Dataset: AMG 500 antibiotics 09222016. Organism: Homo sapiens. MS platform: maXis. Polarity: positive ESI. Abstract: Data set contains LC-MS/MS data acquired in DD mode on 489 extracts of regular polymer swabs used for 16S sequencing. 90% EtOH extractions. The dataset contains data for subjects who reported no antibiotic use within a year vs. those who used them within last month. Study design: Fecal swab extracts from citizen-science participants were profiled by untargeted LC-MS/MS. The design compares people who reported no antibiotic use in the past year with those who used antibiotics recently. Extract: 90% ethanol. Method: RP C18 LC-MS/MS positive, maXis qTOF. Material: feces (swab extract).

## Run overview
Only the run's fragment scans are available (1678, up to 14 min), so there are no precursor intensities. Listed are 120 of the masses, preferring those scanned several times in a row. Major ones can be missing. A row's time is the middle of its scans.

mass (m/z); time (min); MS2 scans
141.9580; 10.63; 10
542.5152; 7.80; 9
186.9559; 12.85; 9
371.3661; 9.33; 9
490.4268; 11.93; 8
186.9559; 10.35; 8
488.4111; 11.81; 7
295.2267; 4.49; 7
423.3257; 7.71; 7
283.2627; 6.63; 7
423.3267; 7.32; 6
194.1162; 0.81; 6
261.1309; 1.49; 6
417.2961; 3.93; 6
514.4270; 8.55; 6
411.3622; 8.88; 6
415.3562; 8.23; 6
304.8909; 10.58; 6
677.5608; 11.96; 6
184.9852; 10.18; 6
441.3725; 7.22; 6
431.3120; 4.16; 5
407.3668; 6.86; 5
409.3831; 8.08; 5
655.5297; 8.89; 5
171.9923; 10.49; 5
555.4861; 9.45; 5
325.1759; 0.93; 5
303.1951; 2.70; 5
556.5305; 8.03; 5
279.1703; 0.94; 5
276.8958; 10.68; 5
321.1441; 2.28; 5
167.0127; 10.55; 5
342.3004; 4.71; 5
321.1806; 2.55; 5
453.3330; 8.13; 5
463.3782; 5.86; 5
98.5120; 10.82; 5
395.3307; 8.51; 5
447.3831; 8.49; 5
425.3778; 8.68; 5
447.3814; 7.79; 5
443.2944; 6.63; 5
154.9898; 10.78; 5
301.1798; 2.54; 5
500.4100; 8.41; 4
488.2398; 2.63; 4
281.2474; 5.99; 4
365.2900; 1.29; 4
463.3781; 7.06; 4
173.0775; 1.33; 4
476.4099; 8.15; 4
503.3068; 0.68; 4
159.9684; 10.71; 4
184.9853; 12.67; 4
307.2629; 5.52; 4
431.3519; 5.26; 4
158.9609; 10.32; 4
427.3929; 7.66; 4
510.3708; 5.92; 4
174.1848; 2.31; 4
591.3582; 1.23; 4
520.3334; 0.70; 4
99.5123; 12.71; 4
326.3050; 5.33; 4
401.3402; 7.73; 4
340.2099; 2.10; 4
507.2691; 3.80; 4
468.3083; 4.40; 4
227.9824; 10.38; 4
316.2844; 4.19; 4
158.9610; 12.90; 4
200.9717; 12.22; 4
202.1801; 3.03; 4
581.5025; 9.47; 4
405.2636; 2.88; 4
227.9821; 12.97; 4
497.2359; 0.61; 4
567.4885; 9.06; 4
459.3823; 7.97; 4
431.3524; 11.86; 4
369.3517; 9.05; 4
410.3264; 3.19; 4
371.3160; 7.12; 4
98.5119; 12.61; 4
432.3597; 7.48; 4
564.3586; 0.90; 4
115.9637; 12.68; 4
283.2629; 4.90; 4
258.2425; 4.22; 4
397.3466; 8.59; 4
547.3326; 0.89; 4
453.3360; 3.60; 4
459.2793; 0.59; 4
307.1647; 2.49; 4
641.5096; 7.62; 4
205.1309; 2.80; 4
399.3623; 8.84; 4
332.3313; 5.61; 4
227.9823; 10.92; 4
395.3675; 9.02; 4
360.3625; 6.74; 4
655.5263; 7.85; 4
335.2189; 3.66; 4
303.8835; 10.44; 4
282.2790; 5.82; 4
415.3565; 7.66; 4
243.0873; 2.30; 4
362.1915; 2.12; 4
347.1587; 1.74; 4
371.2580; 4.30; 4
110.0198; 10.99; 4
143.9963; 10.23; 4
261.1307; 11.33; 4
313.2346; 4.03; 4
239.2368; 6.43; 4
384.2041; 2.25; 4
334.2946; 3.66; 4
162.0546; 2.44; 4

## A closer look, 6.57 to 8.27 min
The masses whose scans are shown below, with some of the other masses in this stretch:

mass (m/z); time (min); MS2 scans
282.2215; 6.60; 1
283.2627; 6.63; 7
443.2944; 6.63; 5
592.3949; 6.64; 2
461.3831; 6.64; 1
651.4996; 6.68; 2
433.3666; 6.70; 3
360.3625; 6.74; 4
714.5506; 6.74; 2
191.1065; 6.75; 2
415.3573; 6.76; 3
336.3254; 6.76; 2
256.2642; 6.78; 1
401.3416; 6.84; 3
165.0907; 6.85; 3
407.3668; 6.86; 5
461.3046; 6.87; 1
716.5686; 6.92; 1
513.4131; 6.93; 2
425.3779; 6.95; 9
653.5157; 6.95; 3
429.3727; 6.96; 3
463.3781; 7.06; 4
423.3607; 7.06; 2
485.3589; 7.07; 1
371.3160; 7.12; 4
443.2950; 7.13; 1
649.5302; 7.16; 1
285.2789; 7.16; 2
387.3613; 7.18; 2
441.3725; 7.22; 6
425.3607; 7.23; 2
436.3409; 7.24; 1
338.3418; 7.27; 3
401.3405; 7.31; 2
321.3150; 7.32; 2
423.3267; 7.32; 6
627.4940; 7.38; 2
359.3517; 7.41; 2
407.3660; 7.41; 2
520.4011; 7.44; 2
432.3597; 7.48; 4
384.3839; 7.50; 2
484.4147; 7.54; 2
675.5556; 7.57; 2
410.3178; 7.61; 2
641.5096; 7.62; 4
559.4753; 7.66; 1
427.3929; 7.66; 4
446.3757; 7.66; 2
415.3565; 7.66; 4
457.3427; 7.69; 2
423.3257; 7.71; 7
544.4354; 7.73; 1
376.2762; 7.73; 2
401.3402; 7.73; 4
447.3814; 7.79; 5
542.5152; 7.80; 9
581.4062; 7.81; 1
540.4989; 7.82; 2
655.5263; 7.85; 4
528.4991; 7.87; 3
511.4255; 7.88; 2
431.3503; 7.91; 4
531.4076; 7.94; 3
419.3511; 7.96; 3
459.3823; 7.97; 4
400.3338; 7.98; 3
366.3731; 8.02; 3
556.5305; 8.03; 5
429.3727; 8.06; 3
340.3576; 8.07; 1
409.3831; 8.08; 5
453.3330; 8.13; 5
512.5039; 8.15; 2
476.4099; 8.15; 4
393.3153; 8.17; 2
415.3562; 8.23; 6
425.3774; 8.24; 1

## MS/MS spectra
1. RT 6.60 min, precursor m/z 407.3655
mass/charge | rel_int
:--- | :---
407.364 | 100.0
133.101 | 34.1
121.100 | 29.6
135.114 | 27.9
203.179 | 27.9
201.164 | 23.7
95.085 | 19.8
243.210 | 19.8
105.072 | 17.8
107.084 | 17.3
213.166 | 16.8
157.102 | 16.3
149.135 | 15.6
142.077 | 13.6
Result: Ion formula probably C30H47+.

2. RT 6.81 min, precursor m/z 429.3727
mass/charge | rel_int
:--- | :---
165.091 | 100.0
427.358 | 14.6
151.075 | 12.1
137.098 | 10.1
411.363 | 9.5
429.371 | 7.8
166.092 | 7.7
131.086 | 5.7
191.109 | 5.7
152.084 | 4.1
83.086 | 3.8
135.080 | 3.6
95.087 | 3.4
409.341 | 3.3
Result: Ion formula probably C29H49O2+.
Assigned peaks: 131.086 C10H11+; 151.075 C9H11O2+; 165.091 C10H13O2+; 429.371 precursor

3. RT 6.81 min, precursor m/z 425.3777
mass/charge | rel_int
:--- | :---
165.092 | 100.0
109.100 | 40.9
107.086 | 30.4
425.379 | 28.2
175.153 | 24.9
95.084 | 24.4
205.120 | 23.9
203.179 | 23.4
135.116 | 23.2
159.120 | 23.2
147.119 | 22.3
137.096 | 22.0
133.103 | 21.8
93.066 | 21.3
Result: Ion formula C30H49O+; adduct and structure open. Some main peaks are unassigned, so the spectrum may be mixed.

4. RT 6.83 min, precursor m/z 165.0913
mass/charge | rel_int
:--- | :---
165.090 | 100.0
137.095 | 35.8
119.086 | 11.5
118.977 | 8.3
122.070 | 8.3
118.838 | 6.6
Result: Ion C10H13O2+, likely [M+H]+ of C10H12O2; structure open.
Ranked candidates for C10H12O2 [M+H]+: CC1=C2CCC(C)C=C2OC1=O (29%); (2,4,5-trimethylphenyl) formate, Cc1cc(C)c(OC=O)cc1C (4%); other (67%)
Assigned peaks: 119.086 C9H11+ (CH2O2 lost); 137.095 C9H13O+ (CO lost); 165.090 precursor

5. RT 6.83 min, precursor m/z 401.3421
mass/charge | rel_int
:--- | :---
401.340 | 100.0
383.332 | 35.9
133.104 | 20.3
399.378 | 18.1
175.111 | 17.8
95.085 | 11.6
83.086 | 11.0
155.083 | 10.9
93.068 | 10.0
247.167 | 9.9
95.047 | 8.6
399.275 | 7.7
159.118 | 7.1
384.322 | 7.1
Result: Ion formula probably C27H45O2+.

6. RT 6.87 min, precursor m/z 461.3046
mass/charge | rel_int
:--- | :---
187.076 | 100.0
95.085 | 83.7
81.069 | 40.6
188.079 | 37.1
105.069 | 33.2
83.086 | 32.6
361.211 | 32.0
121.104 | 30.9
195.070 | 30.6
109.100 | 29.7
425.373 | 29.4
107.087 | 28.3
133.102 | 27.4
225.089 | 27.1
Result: Ion formula probably C31H41O3+. Some main peaks are unassigned, so the spectrum may be mixed.

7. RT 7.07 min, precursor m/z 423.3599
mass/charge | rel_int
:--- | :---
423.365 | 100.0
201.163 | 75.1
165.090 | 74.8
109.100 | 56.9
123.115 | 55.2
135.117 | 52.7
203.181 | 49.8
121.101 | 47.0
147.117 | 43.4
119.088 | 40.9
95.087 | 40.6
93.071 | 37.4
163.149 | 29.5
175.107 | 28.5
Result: Small ions: 147.117 C11H15+, 135.117 C10H15+, 121.101 C9H13+, 109.100 C8H13+. No confident formula. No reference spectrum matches.

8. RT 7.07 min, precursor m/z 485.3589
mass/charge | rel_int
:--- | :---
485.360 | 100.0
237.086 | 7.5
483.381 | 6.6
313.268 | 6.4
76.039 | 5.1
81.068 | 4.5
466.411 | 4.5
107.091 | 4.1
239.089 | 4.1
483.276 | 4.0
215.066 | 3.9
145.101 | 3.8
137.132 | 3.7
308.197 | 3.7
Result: Ion formula probably C29H50NaO4+. This ion alone may not settle the call.

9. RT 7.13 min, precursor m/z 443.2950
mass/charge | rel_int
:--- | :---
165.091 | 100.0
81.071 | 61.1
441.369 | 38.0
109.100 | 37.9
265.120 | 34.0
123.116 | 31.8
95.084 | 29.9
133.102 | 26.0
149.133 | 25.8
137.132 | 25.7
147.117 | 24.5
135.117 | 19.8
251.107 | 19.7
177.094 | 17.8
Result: Small ions: 165.091 C10H13O2+, 147.117 C11H15+, 137.132 C10H17+, 135.117 C10H15+, 123.116 C9H15+, 109.100 C8H13+. No confident formula. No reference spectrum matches.

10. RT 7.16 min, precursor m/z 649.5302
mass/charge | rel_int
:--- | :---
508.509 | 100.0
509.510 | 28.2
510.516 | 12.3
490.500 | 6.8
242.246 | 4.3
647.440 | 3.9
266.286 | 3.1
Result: Ion C35H74N2O6P+, likely [M+H]+ of C35H73N2O6P; structure open. Likely class: Organic phosphoric acids and derivatives.
Assigned peaks: 242.246 C15H32NO+; 508.509 C33H66NO2+ (C2H8NO4P lost)

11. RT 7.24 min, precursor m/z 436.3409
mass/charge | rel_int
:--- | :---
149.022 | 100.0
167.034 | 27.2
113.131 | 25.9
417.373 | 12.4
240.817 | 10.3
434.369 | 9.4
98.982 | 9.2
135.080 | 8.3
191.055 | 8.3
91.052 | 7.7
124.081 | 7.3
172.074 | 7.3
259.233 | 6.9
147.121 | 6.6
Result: Ion C26H46NO4+, likely [M+NH4]+ of C26H42O4; structure open. Likely class: Benzene and substituted derivatives.
Ranked candidates for C26H42O4 [M+NH4]+: Dinonyl phthalate, CCCCCCCCCOC(=O)c1ccccc1C(=O)OCCCCCCCCC (13%); 2-octadecoxycarbonylbenzoic acid, CCCCCCCCCCCCCCCCCCOC(=O)c1ccccc1C(=O)O (11%); Octyl decyl phthalate, CCCCCCCCCCOC(=O)c1ccccc1C(=O)OCCCCCCCC (9%); 1-O-heptyl 2-O-undecyl benzene-1,2-dicarboxylate, CCCCCCCCCCCOC(=O)c1ccccc1C(=O)OCCCCCCC (4%); other (63%)
Assigned peaks: 113.131 C8H17+; 135.080 C9H11O+; 149.022 C8H5O3+

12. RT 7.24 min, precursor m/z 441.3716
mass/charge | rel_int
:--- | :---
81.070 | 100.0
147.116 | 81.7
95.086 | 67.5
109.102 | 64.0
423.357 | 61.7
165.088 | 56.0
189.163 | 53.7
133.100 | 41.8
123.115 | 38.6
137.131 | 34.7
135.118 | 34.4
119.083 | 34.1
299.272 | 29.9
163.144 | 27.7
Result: Ion formula C30H49O2+; adduct and structure open.

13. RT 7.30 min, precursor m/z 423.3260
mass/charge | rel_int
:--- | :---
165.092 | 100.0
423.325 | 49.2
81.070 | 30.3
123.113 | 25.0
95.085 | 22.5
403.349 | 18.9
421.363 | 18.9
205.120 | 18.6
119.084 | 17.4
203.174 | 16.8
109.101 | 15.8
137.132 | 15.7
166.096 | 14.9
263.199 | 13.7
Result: Ion formula probably C29H43O2+. This scan alone may not settle the call.

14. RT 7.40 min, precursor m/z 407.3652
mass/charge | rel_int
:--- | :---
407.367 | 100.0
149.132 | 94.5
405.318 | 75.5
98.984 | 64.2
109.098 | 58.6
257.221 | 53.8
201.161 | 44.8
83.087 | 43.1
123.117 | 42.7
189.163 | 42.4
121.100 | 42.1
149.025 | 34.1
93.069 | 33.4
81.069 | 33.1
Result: Ion formula probably C30H47+. This scan alone may not settle the call. Some main peaks are unassigned, so the spectrum may be mixed.

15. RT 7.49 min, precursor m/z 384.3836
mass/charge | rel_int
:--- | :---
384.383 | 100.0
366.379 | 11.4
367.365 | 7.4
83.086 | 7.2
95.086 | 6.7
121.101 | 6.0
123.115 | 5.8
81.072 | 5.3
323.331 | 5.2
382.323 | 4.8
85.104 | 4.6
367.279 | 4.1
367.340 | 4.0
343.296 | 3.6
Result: Ion formula probably C24H50NO2+.

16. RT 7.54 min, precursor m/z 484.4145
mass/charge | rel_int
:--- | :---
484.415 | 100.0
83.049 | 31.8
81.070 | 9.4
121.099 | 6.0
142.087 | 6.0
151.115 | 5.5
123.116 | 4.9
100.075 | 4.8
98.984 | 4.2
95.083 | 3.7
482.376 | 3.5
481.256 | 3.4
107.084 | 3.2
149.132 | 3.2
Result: Ion formula probably C32H54NO2+.
Assigned peaks: 81.070 C6H9+; 83.049 C5H7O+; 100.075 C5H10NO+; 123.116 C9H15+; 149.132 C11H17+; 484.415 precursor

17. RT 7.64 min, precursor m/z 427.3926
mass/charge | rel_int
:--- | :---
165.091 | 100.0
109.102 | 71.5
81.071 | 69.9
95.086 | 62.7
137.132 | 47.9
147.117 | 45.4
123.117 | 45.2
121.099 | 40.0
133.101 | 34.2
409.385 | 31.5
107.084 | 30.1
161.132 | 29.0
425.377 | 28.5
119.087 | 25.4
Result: Small ions: 165.091 C10H13O2+, 161.132 C12H17+, 137.132 C10H17+, 133.101 C10H13+, 107.084 C8H11+, 95.086 C7H11+. No confident formula. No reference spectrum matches.

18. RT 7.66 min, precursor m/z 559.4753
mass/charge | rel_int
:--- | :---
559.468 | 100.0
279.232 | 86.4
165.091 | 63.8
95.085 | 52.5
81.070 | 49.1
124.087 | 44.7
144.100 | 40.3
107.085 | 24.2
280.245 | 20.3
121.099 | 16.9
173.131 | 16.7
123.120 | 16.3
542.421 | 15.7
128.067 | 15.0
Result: Small ions: 173.131 C13H17+, 165.091 C10H13O2+, 107.085 C8H11+, 95.085 C7H11+, 81.070 C6H9+. No confident formula. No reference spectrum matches.

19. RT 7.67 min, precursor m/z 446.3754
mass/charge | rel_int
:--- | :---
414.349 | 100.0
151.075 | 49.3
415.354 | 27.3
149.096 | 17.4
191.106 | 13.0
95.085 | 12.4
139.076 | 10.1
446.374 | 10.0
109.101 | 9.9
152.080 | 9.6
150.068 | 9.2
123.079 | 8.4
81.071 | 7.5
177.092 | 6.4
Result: Neutral losses: CH4O to 414.349. Small ions: 149.096 C10H13O+, 109.101 C8H13+, 95.085 C7H11+. No confident formula. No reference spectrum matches.

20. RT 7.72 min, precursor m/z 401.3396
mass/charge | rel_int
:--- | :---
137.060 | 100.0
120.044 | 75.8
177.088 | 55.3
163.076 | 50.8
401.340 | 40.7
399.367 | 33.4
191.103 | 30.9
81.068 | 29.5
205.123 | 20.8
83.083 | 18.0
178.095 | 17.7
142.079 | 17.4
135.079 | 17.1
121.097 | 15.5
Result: Ion formula C27H45O2+; adduct and structure open. This scan alone may not settle the call. Some main peaks are unassigned, so the spectrum may be mixed.

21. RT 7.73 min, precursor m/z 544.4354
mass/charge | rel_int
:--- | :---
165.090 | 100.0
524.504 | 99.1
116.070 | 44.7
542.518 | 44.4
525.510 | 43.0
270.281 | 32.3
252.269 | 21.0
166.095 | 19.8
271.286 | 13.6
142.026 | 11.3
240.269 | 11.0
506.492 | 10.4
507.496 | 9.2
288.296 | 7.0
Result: Ion formula probably C34H58NO4+.

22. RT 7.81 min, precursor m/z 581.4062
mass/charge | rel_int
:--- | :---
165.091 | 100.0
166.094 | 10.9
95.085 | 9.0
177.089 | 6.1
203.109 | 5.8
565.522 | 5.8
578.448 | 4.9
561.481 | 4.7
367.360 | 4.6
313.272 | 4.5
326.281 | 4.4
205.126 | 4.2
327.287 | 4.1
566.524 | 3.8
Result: Small ions: 165.091 C10H13O2+, 95.085 C7H11+. No confident formula. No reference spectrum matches.

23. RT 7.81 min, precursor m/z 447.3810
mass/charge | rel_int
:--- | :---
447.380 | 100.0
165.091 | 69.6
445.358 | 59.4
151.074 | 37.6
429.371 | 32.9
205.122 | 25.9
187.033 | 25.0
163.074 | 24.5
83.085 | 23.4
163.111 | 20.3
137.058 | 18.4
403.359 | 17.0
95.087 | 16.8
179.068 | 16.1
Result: Ion formula C29H51O3+; adduct and structure open. This scan alone may not settle the call.

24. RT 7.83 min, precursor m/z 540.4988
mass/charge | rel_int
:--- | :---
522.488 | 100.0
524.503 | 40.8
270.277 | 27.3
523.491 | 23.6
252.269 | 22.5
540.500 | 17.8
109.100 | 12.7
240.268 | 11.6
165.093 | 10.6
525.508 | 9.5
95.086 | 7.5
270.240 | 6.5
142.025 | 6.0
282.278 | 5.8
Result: Ion formula C33H66NO4+; adduct and structure open. This scan alone may not settle the call.

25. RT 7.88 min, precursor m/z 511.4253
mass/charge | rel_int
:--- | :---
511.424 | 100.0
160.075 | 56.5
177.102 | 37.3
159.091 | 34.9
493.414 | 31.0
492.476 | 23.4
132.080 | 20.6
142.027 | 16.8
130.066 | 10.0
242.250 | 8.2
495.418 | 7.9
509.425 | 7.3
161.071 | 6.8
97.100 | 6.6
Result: Ion C33H55N2O2+, likely [M+H]+ of C33H54N2O2; structure open. Likely class: Indoles and derivatives.
Assigned peaks: 97.100 C7H13+; 132.080 C9H10N+; 159.091 C10H11N2+; 160.075 C10H10NO+; 161.071 C9H9N2O+; 177.102 C10H13N2O+; 493.414 C33H53N2O+ (H2O lost); 511.424 precursor

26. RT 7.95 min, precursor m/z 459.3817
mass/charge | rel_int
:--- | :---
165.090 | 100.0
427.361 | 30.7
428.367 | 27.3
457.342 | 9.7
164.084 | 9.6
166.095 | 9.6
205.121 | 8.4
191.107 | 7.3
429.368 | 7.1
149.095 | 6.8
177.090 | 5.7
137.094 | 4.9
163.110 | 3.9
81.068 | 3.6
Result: Ion C30H51O3+, likely [M+H]+ of C30H50O3; structure open. Likely class: Prenol lipids.
Ranked candidates for C30H50O3 [M+H]+: CC(=O)C(C)CCCC(C)CCCC(C)CCCC1(C)CCc2c(C)c(O)c(C)c(C)c2O1 (21%); Cc1c(C)c2c(c(C)c1OC=O)CCC(C)(CCCC(C)CCCC(C)CCCC(C)C)O2 (6%); other (73%)
Assigned peaks: 149.095 C10H13O+; 165.090 C10H13O2+; 177.090 C11H13O2+; 191.107 C12H15O2+; 205.121 C13H17O2+

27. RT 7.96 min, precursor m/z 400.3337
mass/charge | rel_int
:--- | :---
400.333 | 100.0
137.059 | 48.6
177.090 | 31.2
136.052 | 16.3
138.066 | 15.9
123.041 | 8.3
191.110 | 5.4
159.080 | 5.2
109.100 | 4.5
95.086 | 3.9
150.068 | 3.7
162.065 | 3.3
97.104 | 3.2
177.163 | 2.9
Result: Small ions: 138.066 C6H8N3O+, 109.100 C8H13+, 95.086 C7H11+. No confident formula. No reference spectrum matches.

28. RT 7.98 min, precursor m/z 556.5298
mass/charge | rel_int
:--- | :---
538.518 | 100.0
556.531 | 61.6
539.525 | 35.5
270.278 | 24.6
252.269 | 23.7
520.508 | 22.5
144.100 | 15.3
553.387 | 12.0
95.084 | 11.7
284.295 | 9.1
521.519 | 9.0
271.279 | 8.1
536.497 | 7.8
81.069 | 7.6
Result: Ion C34H70NO4+, likely [M+H]+ of C34H69NO4; structure open.
Assigned peaks: 81.069 C6H9+; 95.084 C7H11+; 270.278 C17H36NO+; 284.295 C18H38NO+; 520.508 C34H66NO2+ (2 H2O lost); 538.518 C34H68NO3+ (H2O lost); 556.531 precursor

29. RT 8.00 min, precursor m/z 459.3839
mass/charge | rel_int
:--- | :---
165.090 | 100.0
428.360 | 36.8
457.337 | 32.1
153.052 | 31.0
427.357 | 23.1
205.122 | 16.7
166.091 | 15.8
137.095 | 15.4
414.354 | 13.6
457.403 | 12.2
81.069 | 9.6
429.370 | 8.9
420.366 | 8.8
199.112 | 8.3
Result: Ion formula C30H51O3+; adduct and structure open.
Ranked candidates for C30H50O3 [M+H]+: CC(=O)C(C)CCCC(C)CCCC(C)CCCC1(C)CCc2c(C)c(O)c(C)c(C)c2O1 (19%); other (81%)
Assigned peaks: 81.069 C6H9+; 137.095 C9H13O+; 165.090 C10H13O2+; 205.122 C13H17O2+; 427.357 C29H47O2+ (CH4O lost); 429.370 C29H49O2+ (CH2O lost)

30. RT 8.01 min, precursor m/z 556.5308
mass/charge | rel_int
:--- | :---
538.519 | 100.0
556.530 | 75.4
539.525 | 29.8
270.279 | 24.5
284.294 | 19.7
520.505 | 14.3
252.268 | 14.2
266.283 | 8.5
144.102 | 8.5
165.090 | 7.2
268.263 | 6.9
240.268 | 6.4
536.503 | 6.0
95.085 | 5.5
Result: Ion C34H70NO4+, likely [M+H]+ of C34H69NO4; structure open. Likely class: Sphingolipids.
Assigned peaks: 95.085 C7H11+; 144.102 C7H14NO2+; 165.090 C10H13O2+; 240.268 C16H34N+; 252.268 C17H34N+; 266.283 C18H36N+; 268.263 C17H34NO+; 270.279 C17H36NO+; 284.294 C18H38NO+; 520.505 C34H66NO2+ (2 H2O lost); 538.519 C34H68NO3+ (H2O lost); 556.530 precursor

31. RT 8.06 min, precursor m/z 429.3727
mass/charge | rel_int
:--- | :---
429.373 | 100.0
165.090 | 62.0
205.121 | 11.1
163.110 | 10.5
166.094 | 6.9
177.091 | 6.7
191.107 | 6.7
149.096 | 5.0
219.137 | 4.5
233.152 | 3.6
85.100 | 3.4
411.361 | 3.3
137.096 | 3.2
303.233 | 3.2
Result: Ion formula C29H49O2+; adduct and structure open. Likely class: Prenol lipids.
Assigned peaks: 85.100 C6H13+; 137.096 C9H13O+; 149.096 C10H13O+; 163.110 C11H15O+; 165.090 C10H13O2+; 177.091 C11H13O2+; 191.107 C12H15O2+; 205.121 C13H17O2+; 219.137 C14H19O2+; 233.152 C15H21O2+ (C14H28 lost); 411.361 C29H47O+ (H2O lost); 429.373 precursor

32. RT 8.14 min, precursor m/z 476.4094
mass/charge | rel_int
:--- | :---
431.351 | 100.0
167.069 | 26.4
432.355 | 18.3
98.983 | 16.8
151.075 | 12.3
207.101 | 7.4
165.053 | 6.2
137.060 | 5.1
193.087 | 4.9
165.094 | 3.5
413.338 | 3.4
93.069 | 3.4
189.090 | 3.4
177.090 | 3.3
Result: Ion formula probably C30H54NO3+. This scan alone may not settle the call.
Assigned peaks: 137.060 C8H9O2+; 151.075 C9H11O2+; 165.053 C9H9O3+; 167.069 C9H11O3+; 207.101 C12H15O3+; 431.351 C28H47O3+ (C2H7N lost)

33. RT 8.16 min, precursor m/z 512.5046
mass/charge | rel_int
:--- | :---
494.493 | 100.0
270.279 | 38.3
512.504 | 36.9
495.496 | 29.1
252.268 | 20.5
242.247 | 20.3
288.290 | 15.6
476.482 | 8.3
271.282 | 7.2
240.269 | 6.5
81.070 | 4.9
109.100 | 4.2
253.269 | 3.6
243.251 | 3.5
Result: Ion C32H66NO3+, likely [M+H]+ of C32H65NO3; structure open. Likely class: Sphingolipids.
Assigned peaks: 81.070 C6H9+; 109.100 C8H13+; 242.247 C15H32NO+; 252.268 C17H34N+; 270.279 C17H36NO+; 288.290 C17H38NO2+; 476.482 C32H62NO+ (2 H2O lost); 494.493 C32H64NO2+ (H2O lost); 512.504 precursor

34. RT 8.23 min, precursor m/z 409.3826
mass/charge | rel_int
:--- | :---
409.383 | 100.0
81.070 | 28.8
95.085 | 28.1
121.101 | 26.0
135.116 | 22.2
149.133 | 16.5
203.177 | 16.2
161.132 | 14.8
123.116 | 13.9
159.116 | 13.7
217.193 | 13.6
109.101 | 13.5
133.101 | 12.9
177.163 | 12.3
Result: Ion formula C30H49+; adduct and structure open. This scan alone may not settle the call.
Assigned peaks: 81.070 C6H9+; 95.085 C7H11+; 109.101 C8H13+; 121.101 C9H13+; 123.116 C9H15+; 133.101 C10H13+; 135.116 C10H15+; 149.133 C11H17+; 159.116 C12H15+; 161.132 C12H17+; 177.163 C13H21+; 217.193 C16H25+ (C14H24 lost); 409.383 precursor

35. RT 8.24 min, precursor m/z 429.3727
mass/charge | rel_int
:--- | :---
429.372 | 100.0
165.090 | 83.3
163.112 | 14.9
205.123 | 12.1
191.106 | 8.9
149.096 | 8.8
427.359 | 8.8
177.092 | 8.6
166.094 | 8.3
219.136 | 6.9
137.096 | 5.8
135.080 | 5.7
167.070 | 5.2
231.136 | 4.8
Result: Ion formula C29H49O2+; adduct and structure open. Likely class: Prenol lipids.
Assigned peaks: 135.080 C9H11O+; 137.096 C9H13O+; 149.096 C10H13O+; 163.112 C11H15O+; 165.090 C10H13O2+; 191.106 C12H15O2+; 231.136 C15H19O2+ (C14H30 lost); 429.372 precursor

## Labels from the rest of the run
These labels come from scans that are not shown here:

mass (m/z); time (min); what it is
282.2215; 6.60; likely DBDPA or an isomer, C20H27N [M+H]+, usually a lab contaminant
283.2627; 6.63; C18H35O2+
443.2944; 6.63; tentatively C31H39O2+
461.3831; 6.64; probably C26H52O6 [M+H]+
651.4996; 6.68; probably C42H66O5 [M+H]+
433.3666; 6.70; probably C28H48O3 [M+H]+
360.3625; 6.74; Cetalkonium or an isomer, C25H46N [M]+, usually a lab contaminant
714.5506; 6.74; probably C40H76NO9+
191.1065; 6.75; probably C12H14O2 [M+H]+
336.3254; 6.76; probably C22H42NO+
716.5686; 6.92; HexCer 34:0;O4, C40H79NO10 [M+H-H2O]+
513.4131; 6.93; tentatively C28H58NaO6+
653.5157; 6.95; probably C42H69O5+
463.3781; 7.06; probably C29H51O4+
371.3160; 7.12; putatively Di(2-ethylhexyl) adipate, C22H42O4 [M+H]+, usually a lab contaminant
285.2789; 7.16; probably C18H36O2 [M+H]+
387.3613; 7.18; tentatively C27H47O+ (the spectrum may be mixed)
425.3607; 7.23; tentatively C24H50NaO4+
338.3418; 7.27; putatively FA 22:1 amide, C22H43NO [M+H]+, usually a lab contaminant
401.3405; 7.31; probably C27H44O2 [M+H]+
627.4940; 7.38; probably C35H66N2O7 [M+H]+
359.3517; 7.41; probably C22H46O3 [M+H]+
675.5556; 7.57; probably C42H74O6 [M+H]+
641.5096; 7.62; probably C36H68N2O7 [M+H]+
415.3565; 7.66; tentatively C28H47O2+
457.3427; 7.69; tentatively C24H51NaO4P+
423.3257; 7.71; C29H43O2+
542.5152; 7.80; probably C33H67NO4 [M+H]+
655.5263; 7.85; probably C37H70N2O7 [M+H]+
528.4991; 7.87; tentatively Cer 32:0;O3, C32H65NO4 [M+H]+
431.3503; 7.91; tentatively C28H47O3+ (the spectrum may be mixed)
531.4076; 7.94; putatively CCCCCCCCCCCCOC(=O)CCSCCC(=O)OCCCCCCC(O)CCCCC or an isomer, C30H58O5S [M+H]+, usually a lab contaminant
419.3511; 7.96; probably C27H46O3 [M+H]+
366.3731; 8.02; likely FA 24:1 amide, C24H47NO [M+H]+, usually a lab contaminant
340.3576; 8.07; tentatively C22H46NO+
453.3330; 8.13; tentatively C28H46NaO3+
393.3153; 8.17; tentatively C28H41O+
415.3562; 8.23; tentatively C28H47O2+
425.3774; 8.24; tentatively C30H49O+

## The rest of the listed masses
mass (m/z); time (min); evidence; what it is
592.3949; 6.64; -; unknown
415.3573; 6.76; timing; probably [M+H-H2O]+ of the molecule that gives 433.3666 (C28H48O3)
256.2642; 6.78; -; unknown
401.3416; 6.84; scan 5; tentatively C27H45O2+
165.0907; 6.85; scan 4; probably C10H12O2 [M+H]+
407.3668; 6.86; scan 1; tentatively C30H47+
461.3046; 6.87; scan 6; tentatively C31H41O3+ (the spectrum may be mixed)
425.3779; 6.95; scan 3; probably C30H49O+ (the spectrum may be mixed)
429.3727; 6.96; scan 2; tentatively C29H49O2+
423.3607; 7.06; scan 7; unknown
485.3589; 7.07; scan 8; tentatively C29H50NaO4+
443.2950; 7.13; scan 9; unknown
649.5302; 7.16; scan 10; probably C35H73N2O6P [M+H]+
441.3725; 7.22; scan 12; probably C30H49O2+
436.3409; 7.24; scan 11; probably C26H42O4 [M+NH4]+
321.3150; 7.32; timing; probably [M+H-NH3]+ of the molecule that gives 338.3418 (putatively FA 22:1 amide), usually a lab contaminant
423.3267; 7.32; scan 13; tentatively C29H43O2+
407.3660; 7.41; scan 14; tentatively C30H47+ (the spectrum may be mixed)
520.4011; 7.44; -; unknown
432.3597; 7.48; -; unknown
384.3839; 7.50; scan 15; tentatively C24H50NO2+
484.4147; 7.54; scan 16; tentatively C32H54NO2+
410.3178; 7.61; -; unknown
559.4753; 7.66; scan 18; unknown
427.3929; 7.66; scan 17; unknown
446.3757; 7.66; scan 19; unknown
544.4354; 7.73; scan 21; tentatively C34H58NO4+
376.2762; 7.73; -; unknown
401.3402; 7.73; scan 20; probably C27H45O2+ (the spectrum may be mixed)
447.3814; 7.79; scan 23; probably C29H51O3+
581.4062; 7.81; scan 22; unknown
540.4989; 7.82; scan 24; probably C33H66NO4+
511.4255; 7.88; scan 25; probably C33H54N2O2 [M+H]+
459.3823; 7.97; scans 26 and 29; probably C30H50O3 [M+H]+
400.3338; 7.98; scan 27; unknown
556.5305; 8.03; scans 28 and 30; probably C34H69NO4 [M+H]+
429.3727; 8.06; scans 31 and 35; C29H49O2+
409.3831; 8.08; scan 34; probably C30H49+
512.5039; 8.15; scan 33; probably C32H65NO3 [M+H]+
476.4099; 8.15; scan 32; tentatively C30H54NO3+

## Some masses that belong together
- At 6.70 min, 2 masses probably come from one molecule, C28H48O3: 433.3666 [M+H]+ and 415.3573 [M+H-H2O]+.
- At 7.27 min, 2 masses probably come from one molecule, putatively FA 22:1 amide (C22H43NO), usually a lab contaminant: 338.3418 [M+H]+ and 321.3150 [M+H-NH3]+.